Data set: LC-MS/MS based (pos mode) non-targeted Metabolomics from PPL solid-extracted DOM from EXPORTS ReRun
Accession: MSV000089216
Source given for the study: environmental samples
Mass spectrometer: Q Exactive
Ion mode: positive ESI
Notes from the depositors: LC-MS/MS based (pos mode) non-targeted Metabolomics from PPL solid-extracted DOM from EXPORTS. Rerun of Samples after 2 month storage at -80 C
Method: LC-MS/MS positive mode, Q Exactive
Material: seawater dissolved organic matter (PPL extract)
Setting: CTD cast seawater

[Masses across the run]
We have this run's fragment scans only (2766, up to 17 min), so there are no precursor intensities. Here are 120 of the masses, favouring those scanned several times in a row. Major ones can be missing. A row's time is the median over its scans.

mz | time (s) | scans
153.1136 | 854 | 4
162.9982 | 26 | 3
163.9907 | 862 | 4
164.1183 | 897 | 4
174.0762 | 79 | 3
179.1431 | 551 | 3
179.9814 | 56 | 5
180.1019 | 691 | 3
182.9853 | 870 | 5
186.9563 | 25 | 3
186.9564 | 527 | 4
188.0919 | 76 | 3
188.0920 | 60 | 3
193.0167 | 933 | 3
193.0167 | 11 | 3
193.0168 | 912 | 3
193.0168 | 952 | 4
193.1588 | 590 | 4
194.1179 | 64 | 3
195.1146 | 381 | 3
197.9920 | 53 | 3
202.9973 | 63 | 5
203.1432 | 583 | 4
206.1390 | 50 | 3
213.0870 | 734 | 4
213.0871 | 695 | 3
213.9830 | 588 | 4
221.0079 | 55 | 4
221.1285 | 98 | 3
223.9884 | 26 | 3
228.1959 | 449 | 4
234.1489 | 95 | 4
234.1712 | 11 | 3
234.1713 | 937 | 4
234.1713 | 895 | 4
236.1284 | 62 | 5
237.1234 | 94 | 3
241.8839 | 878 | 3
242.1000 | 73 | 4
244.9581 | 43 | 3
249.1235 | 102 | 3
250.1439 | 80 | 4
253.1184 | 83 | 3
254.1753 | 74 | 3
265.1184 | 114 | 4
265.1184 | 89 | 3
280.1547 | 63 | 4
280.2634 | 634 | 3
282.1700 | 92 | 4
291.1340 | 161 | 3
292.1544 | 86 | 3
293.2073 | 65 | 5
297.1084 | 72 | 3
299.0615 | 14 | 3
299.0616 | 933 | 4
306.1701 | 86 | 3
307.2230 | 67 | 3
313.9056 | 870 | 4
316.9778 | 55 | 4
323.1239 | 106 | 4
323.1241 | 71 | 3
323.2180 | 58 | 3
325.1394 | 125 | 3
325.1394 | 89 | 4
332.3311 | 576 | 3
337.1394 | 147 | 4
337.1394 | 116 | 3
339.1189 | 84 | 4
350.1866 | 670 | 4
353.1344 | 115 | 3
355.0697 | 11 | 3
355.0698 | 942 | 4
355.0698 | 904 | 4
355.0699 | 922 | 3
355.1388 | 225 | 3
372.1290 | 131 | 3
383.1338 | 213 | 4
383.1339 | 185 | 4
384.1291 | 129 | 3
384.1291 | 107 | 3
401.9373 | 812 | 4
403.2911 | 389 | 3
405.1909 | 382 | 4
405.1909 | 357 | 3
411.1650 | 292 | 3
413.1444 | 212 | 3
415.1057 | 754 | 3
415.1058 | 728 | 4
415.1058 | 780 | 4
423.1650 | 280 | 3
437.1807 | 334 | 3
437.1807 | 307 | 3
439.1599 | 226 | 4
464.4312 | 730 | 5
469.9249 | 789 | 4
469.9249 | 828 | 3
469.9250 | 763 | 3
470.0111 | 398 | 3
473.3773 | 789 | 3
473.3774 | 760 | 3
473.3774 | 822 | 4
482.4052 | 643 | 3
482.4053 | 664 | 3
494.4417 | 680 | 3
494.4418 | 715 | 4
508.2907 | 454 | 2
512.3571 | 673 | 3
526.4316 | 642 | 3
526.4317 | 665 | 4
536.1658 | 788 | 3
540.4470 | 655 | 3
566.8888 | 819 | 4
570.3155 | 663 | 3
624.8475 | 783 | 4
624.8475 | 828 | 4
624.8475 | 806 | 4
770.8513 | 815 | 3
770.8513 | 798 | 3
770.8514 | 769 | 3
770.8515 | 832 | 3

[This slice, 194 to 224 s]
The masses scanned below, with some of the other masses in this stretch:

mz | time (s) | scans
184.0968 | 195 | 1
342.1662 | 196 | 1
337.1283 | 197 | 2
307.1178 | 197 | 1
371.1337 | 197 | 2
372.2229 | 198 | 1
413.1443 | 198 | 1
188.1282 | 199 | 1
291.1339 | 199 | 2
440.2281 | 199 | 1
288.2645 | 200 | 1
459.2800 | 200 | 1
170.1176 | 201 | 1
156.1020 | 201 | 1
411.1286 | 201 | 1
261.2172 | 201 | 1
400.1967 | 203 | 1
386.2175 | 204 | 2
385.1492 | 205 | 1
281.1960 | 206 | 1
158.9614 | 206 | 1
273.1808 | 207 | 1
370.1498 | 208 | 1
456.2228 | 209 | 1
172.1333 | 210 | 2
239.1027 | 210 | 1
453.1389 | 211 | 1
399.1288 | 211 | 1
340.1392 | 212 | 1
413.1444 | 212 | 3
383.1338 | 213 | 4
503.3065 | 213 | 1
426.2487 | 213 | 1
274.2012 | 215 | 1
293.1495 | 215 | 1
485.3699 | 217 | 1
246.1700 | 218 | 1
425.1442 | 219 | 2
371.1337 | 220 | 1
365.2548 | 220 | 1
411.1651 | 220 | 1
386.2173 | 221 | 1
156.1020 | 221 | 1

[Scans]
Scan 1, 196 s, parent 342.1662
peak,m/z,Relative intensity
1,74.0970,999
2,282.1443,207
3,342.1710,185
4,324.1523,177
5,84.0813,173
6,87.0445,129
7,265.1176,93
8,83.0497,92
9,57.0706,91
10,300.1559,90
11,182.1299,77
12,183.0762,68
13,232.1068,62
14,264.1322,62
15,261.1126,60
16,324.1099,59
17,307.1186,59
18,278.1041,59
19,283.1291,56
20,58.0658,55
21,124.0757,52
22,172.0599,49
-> Best ion formula, uncertain: C15H24N3O6+. This scan alone may not settle the call.
Peak assignments: 57.0706 = C4H9+; 58.0658 = C3H8N+; 74.0970 = C4H12N+; 83.0497 = C5H7O+; 84.0813 = C5H10N+; 87.0445 = C4H7O2+; 124.0757 = C7H10NO+; 172.0599 = C7H10NO4+; 182.1299 = C9H16N3O+; 183.0762 = C8H11N2O3+; 278.1041 = C14H16NO5+; 283.1291 = C13H19N2O5+ loss of C2H5NO; 300.1559 = C13H22N3O5+ loss of C2H2O; 342.1710 = C15H24N3O6+ precursor

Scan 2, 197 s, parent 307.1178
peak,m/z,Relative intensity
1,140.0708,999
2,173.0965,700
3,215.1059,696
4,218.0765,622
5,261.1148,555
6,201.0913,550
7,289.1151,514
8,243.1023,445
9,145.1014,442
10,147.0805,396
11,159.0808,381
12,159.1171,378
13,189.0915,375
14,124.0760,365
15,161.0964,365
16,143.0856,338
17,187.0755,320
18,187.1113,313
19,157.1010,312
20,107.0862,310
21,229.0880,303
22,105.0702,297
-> Mass differences fit CH2O2 + H2O to 243.1023. Small ions: 159.1171 C12H15+, 147.0805 C10H11O+, 145.1014 C11H13+, 143.0856 C11H11+, 140.0708 C7H10NO2+, 124.0760 C7H10NO+, 107.0862 C8H11+, 105.0702 C8H9+.

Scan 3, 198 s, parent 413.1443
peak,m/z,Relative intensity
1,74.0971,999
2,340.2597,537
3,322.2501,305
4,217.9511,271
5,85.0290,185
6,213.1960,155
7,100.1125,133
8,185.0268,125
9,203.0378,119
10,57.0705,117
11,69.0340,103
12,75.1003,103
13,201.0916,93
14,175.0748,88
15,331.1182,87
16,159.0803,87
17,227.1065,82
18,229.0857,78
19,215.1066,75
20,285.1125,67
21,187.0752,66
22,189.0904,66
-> Ion C19H25O10+, likely [M+H]+ of C19H24O10; structure open. Much of the strong signal is not assigned to this ion.

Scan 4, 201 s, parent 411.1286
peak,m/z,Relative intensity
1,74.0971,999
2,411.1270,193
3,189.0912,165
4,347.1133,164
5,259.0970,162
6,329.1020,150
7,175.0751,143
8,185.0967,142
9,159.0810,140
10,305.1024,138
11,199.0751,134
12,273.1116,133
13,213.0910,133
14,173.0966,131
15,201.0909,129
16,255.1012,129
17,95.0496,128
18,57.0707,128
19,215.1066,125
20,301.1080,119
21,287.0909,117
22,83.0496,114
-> Best ion formula, uncertain: C19H23O10+.
Peak assignments: 57.0707 = C4H9+; 83.0496 = C5H7O+; 95.0496 = C6H7O+; 159.0810 = C11H11O+; 173.0966 = C12H13O+; 175.0751 = C11H11O2+; 185.0967 = C13H13O+; 189.0912 = C12H13O2+; 199.0751 = C13H11O2+; 201.0909 = C13H13O2+; 213.0910 = C14H13O2+; 215.1066 = C14H15O2+; 259.0970 = C15H15O4+; 301.1080 = C17H17O5+; 305.1024 = C16H17O6+; 329.1020 = C18H17O6+; 347.1133 = C18H19O7+ loss of CH2O2 + H2O; 411.1270 = C19H23O10+ precursor

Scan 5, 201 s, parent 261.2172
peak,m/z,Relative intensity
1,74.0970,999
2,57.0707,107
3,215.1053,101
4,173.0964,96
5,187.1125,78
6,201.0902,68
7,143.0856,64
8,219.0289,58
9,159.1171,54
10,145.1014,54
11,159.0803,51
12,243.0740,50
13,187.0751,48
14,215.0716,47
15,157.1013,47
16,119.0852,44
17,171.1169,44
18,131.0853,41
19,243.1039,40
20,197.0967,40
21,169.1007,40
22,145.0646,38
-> Small ions: 74.0970 C4H12N+.

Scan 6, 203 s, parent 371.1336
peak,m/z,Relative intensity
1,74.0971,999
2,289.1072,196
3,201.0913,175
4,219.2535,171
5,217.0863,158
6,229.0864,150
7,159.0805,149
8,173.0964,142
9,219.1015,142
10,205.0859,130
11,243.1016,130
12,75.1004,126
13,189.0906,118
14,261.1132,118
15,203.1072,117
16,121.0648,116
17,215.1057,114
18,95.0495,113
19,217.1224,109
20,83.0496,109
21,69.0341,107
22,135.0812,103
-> Ion C17H23O9+, likely [M+H]+ of C17H22O9; structure open.
Peak assignments: 69.0341 = C4H5O+; 83.0496 = C5H7O+; 95.0495 = C6H7O+; 121.0648 = C8H9O+; 135.0812 = C9H11O+; 159.0805 = C11H11O+; 173.0964 = C12H13O+; 189.0906 = C12H13O2+; 201.0913 = C13H13O2+; 203.1072 = C13H15O2+; 205.0859 = C12H13O3+; 217.0863 = C13H13O3+; 217.1224 = C14H17O2+; 219.1015 = C13H15O3+; 229.0864 = C14H13O3+; 243.1016 = C15H15O3+; 261.1132 = C15H17O4+; 289.1072 = C16H17O5+

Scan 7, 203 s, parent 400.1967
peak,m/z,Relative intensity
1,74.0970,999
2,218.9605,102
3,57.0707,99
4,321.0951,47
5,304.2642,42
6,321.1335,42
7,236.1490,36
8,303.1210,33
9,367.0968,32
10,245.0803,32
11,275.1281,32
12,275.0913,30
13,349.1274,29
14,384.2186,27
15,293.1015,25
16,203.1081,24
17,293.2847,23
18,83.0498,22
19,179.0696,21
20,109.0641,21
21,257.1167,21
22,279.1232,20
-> Best ion formula, uncertain: C19H30NO8+. This scan alone may not settle the call.
Peak assignments: 57.0707 = C4H9+; 321.1335 = C17H21O6+

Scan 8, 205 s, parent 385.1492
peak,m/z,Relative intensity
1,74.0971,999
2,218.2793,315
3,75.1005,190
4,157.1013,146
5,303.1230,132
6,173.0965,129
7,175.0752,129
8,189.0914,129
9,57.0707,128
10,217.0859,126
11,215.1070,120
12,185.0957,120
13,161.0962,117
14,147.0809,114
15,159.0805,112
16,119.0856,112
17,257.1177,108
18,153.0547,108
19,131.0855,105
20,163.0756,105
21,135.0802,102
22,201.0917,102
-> Ion C18H25O9+, likely [M+H]+ of C18H24O9; structure open. This scan alone may not settle the call.
Peak assignments: 57.0707 = C4H9+; 119.0856 = C9H11+; 131.0855 = C10H11+; 135.0802 = C9H11O+; 147.0809 = C10H11O+; 153.0547 = C8H9O3+; 157.1013 = C12H13+; 159.0805 = C11H11O+; 161.0962 = C11H13O+; 163.0756 = C10H11O2+; 173.0965 = C12H13O+; 175.0752 = C11H11O2+; 185.0957 = C13H13O+; 189.0914 = C12H13O2+; 201.0917 = C13H13O2+; 215.1070 = C14H15O2+; 217.0859 = C13H13O3+; 257.1177 = C16H17O3+; 303.1230 = C17H19O5+

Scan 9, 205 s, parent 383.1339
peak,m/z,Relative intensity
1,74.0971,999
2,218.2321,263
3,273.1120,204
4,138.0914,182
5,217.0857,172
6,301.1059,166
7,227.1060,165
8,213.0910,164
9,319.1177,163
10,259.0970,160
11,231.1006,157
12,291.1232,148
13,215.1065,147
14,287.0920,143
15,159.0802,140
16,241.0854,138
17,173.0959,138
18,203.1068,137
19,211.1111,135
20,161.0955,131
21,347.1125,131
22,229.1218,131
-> Ion C18H23O9+, likely [M+H]+ of C18H22O9; structure open.
Peak assignments: 159.0802 = C11H11O+; 173.0959 = C12H13O+; 203.1068 = C13H15O2+; 213.0910 = C14H13O2+; 215.1065 = C14H15O2+; 217.0857 = C13H13O3+; 259.0970 = C15H15O4+; 273.1120 = C16H17O4+; 287.0920 = C16H15O5+; 291.1232 = C16H19O5+ loss of C2H4O4; 319.1177 = C17H19O6+ loss of CH2O2 + H2O; 347.1125 = C18H19O7+ loss of 2 H2O

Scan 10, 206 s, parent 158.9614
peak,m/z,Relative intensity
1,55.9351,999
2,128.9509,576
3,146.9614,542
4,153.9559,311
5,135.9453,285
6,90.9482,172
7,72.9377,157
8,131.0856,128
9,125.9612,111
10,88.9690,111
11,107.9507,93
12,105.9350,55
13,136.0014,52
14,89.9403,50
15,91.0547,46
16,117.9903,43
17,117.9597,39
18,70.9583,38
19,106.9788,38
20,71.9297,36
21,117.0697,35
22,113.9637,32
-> Likely salt cluster ion.

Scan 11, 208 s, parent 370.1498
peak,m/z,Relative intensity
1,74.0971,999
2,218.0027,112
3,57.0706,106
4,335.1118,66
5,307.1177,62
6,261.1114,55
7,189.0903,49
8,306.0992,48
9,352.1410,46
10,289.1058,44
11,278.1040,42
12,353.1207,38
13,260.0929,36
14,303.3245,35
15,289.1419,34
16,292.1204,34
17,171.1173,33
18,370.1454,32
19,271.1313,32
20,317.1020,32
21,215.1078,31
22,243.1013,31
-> Best ion formula, uncertain: C17H24NO8+.
Peak assignments: 57.0706 = C4H9+; 74.0971 = C4H12N+; 278.1040 = C14H16NO5+ loss of C3H8O3; 307.1177 = C16H19O6+ loss of CH5NO2; 352.1410 = C17H22NO7+ loss of H2O

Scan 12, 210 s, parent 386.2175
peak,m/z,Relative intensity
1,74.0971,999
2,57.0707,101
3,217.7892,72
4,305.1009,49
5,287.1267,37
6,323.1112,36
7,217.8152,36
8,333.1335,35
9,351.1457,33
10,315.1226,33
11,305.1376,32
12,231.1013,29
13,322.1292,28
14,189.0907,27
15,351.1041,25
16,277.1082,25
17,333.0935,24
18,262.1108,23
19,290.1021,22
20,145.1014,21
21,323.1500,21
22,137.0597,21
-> Best ion formula, uncertain: C19H32NO7+. This scan alone may not settle the call.
Peak assignments: 57.0707 = C4H9+

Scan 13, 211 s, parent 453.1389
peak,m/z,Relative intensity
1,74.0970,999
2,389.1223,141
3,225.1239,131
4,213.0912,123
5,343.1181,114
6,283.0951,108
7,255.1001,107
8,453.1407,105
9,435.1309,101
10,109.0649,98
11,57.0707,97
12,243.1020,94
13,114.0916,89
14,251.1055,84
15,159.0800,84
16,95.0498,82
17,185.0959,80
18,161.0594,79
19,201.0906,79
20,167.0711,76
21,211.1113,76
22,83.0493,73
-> Small ions: 167.0711 C9H11O3+, 114.0916 C6H12NO+, 109.0649 C7H9O+, 95.0498 C6H7O+, 83.0493 C5H7O+, 74.0970 C4H12N+.

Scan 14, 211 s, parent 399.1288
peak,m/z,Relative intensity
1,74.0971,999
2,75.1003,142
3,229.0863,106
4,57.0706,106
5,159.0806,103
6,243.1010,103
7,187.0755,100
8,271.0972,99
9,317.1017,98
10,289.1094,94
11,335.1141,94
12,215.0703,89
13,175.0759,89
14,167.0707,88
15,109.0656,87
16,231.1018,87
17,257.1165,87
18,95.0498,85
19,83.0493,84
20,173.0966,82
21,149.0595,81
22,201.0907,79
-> Ion C18H23O10+, likely [M+H]+ of C18H22O10; structure open. Much of the strong signal is not assigned to this ion.

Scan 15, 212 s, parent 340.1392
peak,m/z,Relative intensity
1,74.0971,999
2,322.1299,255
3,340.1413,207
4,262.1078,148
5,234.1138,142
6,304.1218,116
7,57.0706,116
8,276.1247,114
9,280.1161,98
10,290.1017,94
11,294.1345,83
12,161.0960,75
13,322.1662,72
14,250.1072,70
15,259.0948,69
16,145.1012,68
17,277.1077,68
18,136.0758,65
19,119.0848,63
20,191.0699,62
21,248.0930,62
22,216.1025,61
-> Ion C16H22NO7+, likely [M+H]+ of C16H21NO7; structure open.
Peak assignments: 57.0706 = C4H9+; 74.0971 = C4H12N+; 136.0758 = C8H10NO+; 145.1012 = C11H13+; 161.0960 = C11H13O+; 191.0699 = C11H11O3+; 216.1025 = C13H14NO2+; 234.1138 = C13H16NO3+; 248.0930 = C13H14NO4+ loss of C3H8O3; 250.1072 = C13H16NO4+ loss of C3H6O3; 262.1078 = C14H16NO4+ loss of C2H6O3; 276.1247 = C15H18NO4+ loss of CH2O2 + H2O; 277.1077 = C15H17O5+ loss of CH5NO2; 294.1345 = C15H20NO5+ loss of CH2O2; 322.1299 = C16H20NO6+ loss of H2O; 340.1413 = C16H22NO7+ precursor

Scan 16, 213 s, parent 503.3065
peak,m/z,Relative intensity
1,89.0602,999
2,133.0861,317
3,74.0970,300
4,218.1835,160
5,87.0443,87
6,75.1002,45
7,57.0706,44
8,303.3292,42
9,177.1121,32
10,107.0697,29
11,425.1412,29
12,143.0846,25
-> [M+H]+ of C22H46O12, probably undecaethylene glycol, OCCOCCOCCOCCOCCOCCOCCOCCOCCOCCOCCO. Class: Organooxygen compounds.
Peak assignments: 57.0706 = C4H9+; 87.0443 = C4H7O2+; 89.0602 = C4H9O2+ (*CCOCCO); 133.0861 = C6H13O3+ (*CCOCCOCCO)
Candidates for C22H46O12 [M+H]+, with the chance of each: 0.83 undecaethylene glycol, OCCOCCOCCOCCOCCOCCOCCOCCOCCOCCOCCO; 0.17 none of these

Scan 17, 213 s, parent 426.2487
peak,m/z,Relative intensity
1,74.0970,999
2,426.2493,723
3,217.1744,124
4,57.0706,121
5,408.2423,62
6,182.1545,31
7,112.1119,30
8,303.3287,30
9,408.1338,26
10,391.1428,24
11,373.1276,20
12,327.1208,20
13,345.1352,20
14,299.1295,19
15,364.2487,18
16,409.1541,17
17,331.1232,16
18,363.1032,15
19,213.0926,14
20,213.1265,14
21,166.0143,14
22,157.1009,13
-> Small ions: 74.0970 C4H12N+. Formula candidates: C22H36NO7+, score 0.19.

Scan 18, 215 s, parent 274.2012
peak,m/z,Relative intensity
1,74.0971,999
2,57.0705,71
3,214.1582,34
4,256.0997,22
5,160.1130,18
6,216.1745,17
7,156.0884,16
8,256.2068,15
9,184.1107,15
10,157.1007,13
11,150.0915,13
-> Ion formula C14H28NO4+; adduct and structure open. This scan alone may not settle the call.
Peak assignments: 57.0705 = C4H9+; 74.0971 = C4H12N+

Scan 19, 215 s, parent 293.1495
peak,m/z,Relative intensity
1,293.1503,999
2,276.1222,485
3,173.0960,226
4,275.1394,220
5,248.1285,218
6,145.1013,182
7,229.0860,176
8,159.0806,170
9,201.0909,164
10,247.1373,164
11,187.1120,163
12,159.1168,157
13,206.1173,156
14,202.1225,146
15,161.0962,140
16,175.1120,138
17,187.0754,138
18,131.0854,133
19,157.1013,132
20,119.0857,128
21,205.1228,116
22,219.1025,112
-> Best ion formula, uncertain: C15H21N2O4+. This scan alone may not settle the call.
Peak assignments: 119.0857 = C9H11+; 131.0854 = C10H11+; 145.1013 = C11H13+; 157.1013 = C12H13+; 159.0806 = C11H11O+; 159.1168 = C12H15+; 161.0962 = C11H13O+; 173.0960 = C12H13O+; 175.1120 = C12H15O+; 187.0754 = C12H11O2+; 187.1120 = C13H15O+; 201.0909 = C13H13O2+ loss of C2H8N2O2; 202.1225 = C13H16NO+ loss of C2H5NO3; 205.1228 = C13H17O2+ loss of C2H4N2O2; 206.1173 = C12H16NO2+ loss of C3H5NO2; 219.1025 = C13H15O3+ loss of C2H6N2O; 229.0860 = C14H13O3+; 248.1285 = C14H18NO3+ loss of CH3NO; 275.1394 = C15H19N2O3+ loss of H2O; 293.1503 = C15H21N2O4+ precursor

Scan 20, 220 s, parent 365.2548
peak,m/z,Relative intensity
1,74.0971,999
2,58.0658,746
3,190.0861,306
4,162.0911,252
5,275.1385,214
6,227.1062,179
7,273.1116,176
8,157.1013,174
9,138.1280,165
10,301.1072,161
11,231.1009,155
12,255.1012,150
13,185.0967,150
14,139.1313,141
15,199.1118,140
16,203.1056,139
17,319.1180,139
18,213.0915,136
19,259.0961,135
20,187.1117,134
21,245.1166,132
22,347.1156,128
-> Small ions: 157.1013 C12H13+, 138.1280 C9H16N+, 74.0971 C4H12N+.

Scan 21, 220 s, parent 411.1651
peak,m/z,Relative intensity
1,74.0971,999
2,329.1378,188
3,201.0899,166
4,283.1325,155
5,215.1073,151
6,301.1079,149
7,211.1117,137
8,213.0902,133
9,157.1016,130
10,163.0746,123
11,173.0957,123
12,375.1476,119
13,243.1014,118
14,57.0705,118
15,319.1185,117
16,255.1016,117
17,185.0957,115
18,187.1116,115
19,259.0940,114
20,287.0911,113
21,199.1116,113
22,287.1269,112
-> Ion C20H27O9+, likely [M+H]+ of C20H26O9; structure open.

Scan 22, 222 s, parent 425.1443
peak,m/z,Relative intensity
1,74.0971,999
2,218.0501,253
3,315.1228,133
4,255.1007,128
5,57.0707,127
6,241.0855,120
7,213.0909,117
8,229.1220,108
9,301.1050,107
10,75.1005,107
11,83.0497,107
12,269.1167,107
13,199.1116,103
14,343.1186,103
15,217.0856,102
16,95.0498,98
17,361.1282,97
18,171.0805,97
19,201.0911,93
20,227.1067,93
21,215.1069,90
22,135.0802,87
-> Best ion formula, uncertain: C20H25O10+. This scan alone may not settle the call.

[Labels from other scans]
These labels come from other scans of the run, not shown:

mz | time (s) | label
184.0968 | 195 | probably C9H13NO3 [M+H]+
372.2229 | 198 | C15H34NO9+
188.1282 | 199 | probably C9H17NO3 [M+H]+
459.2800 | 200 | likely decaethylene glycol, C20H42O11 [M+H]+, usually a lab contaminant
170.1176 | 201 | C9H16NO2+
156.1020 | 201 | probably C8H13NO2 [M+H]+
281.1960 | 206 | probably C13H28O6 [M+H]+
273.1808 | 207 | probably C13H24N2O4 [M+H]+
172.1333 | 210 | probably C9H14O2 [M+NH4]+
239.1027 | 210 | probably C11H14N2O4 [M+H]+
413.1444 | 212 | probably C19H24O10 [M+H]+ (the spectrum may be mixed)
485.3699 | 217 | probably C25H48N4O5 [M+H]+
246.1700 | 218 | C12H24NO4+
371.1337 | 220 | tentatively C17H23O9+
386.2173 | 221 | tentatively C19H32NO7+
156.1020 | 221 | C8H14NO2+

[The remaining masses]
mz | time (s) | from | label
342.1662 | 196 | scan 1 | tentatively C15H24N3O6+
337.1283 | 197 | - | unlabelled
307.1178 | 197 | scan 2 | unlabelled
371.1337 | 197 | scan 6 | probably C17H22O9 [M+H]+
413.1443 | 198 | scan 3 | probably C19H24O10 [M+H]+ (the spectrum may be mixed)
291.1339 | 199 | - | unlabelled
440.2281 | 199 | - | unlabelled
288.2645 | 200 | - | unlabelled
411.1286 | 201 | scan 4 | tentatively C19H23O10+
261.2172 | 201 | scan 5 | unlabelled
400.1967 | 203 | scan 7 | tentatively C19H30NO8+
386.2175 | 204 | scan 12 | tentatively C19H32NO7+
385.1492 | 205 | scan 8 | probably C18H24O9 [M+H]+
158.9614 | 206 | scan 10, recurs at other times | probably a salt cluster ion (perhaps background, or a peak's tail)
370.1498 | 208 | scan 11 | tentatively C17H24NO8+
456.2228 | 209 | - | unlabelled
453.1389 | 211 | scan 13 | unlabelled
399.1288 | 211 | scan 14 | probably C18H22O10 [M+H]+ (the spectrum may be mixed)
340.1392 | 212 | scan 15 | probably C16H21NO7 [M+H]+
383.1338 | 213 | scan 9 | probably C18H22O9 [M+H]+
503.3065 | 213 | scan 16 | likely undecaethylene glycol, C22H46O12 [M+H]+, usually a lab contaminant
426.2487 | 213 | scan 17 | unlabelled
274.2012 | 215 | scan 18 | probably C14H28NO4+
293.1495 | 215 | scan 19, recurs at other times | tentatively C15H21N2O4+ (perhaps background, or a peak's tail)
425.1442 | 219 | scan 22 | tentatively C20H25O10+
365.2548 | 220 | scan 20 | unlabelled
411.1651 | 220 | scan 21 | probably C20H26O9 [M+H]+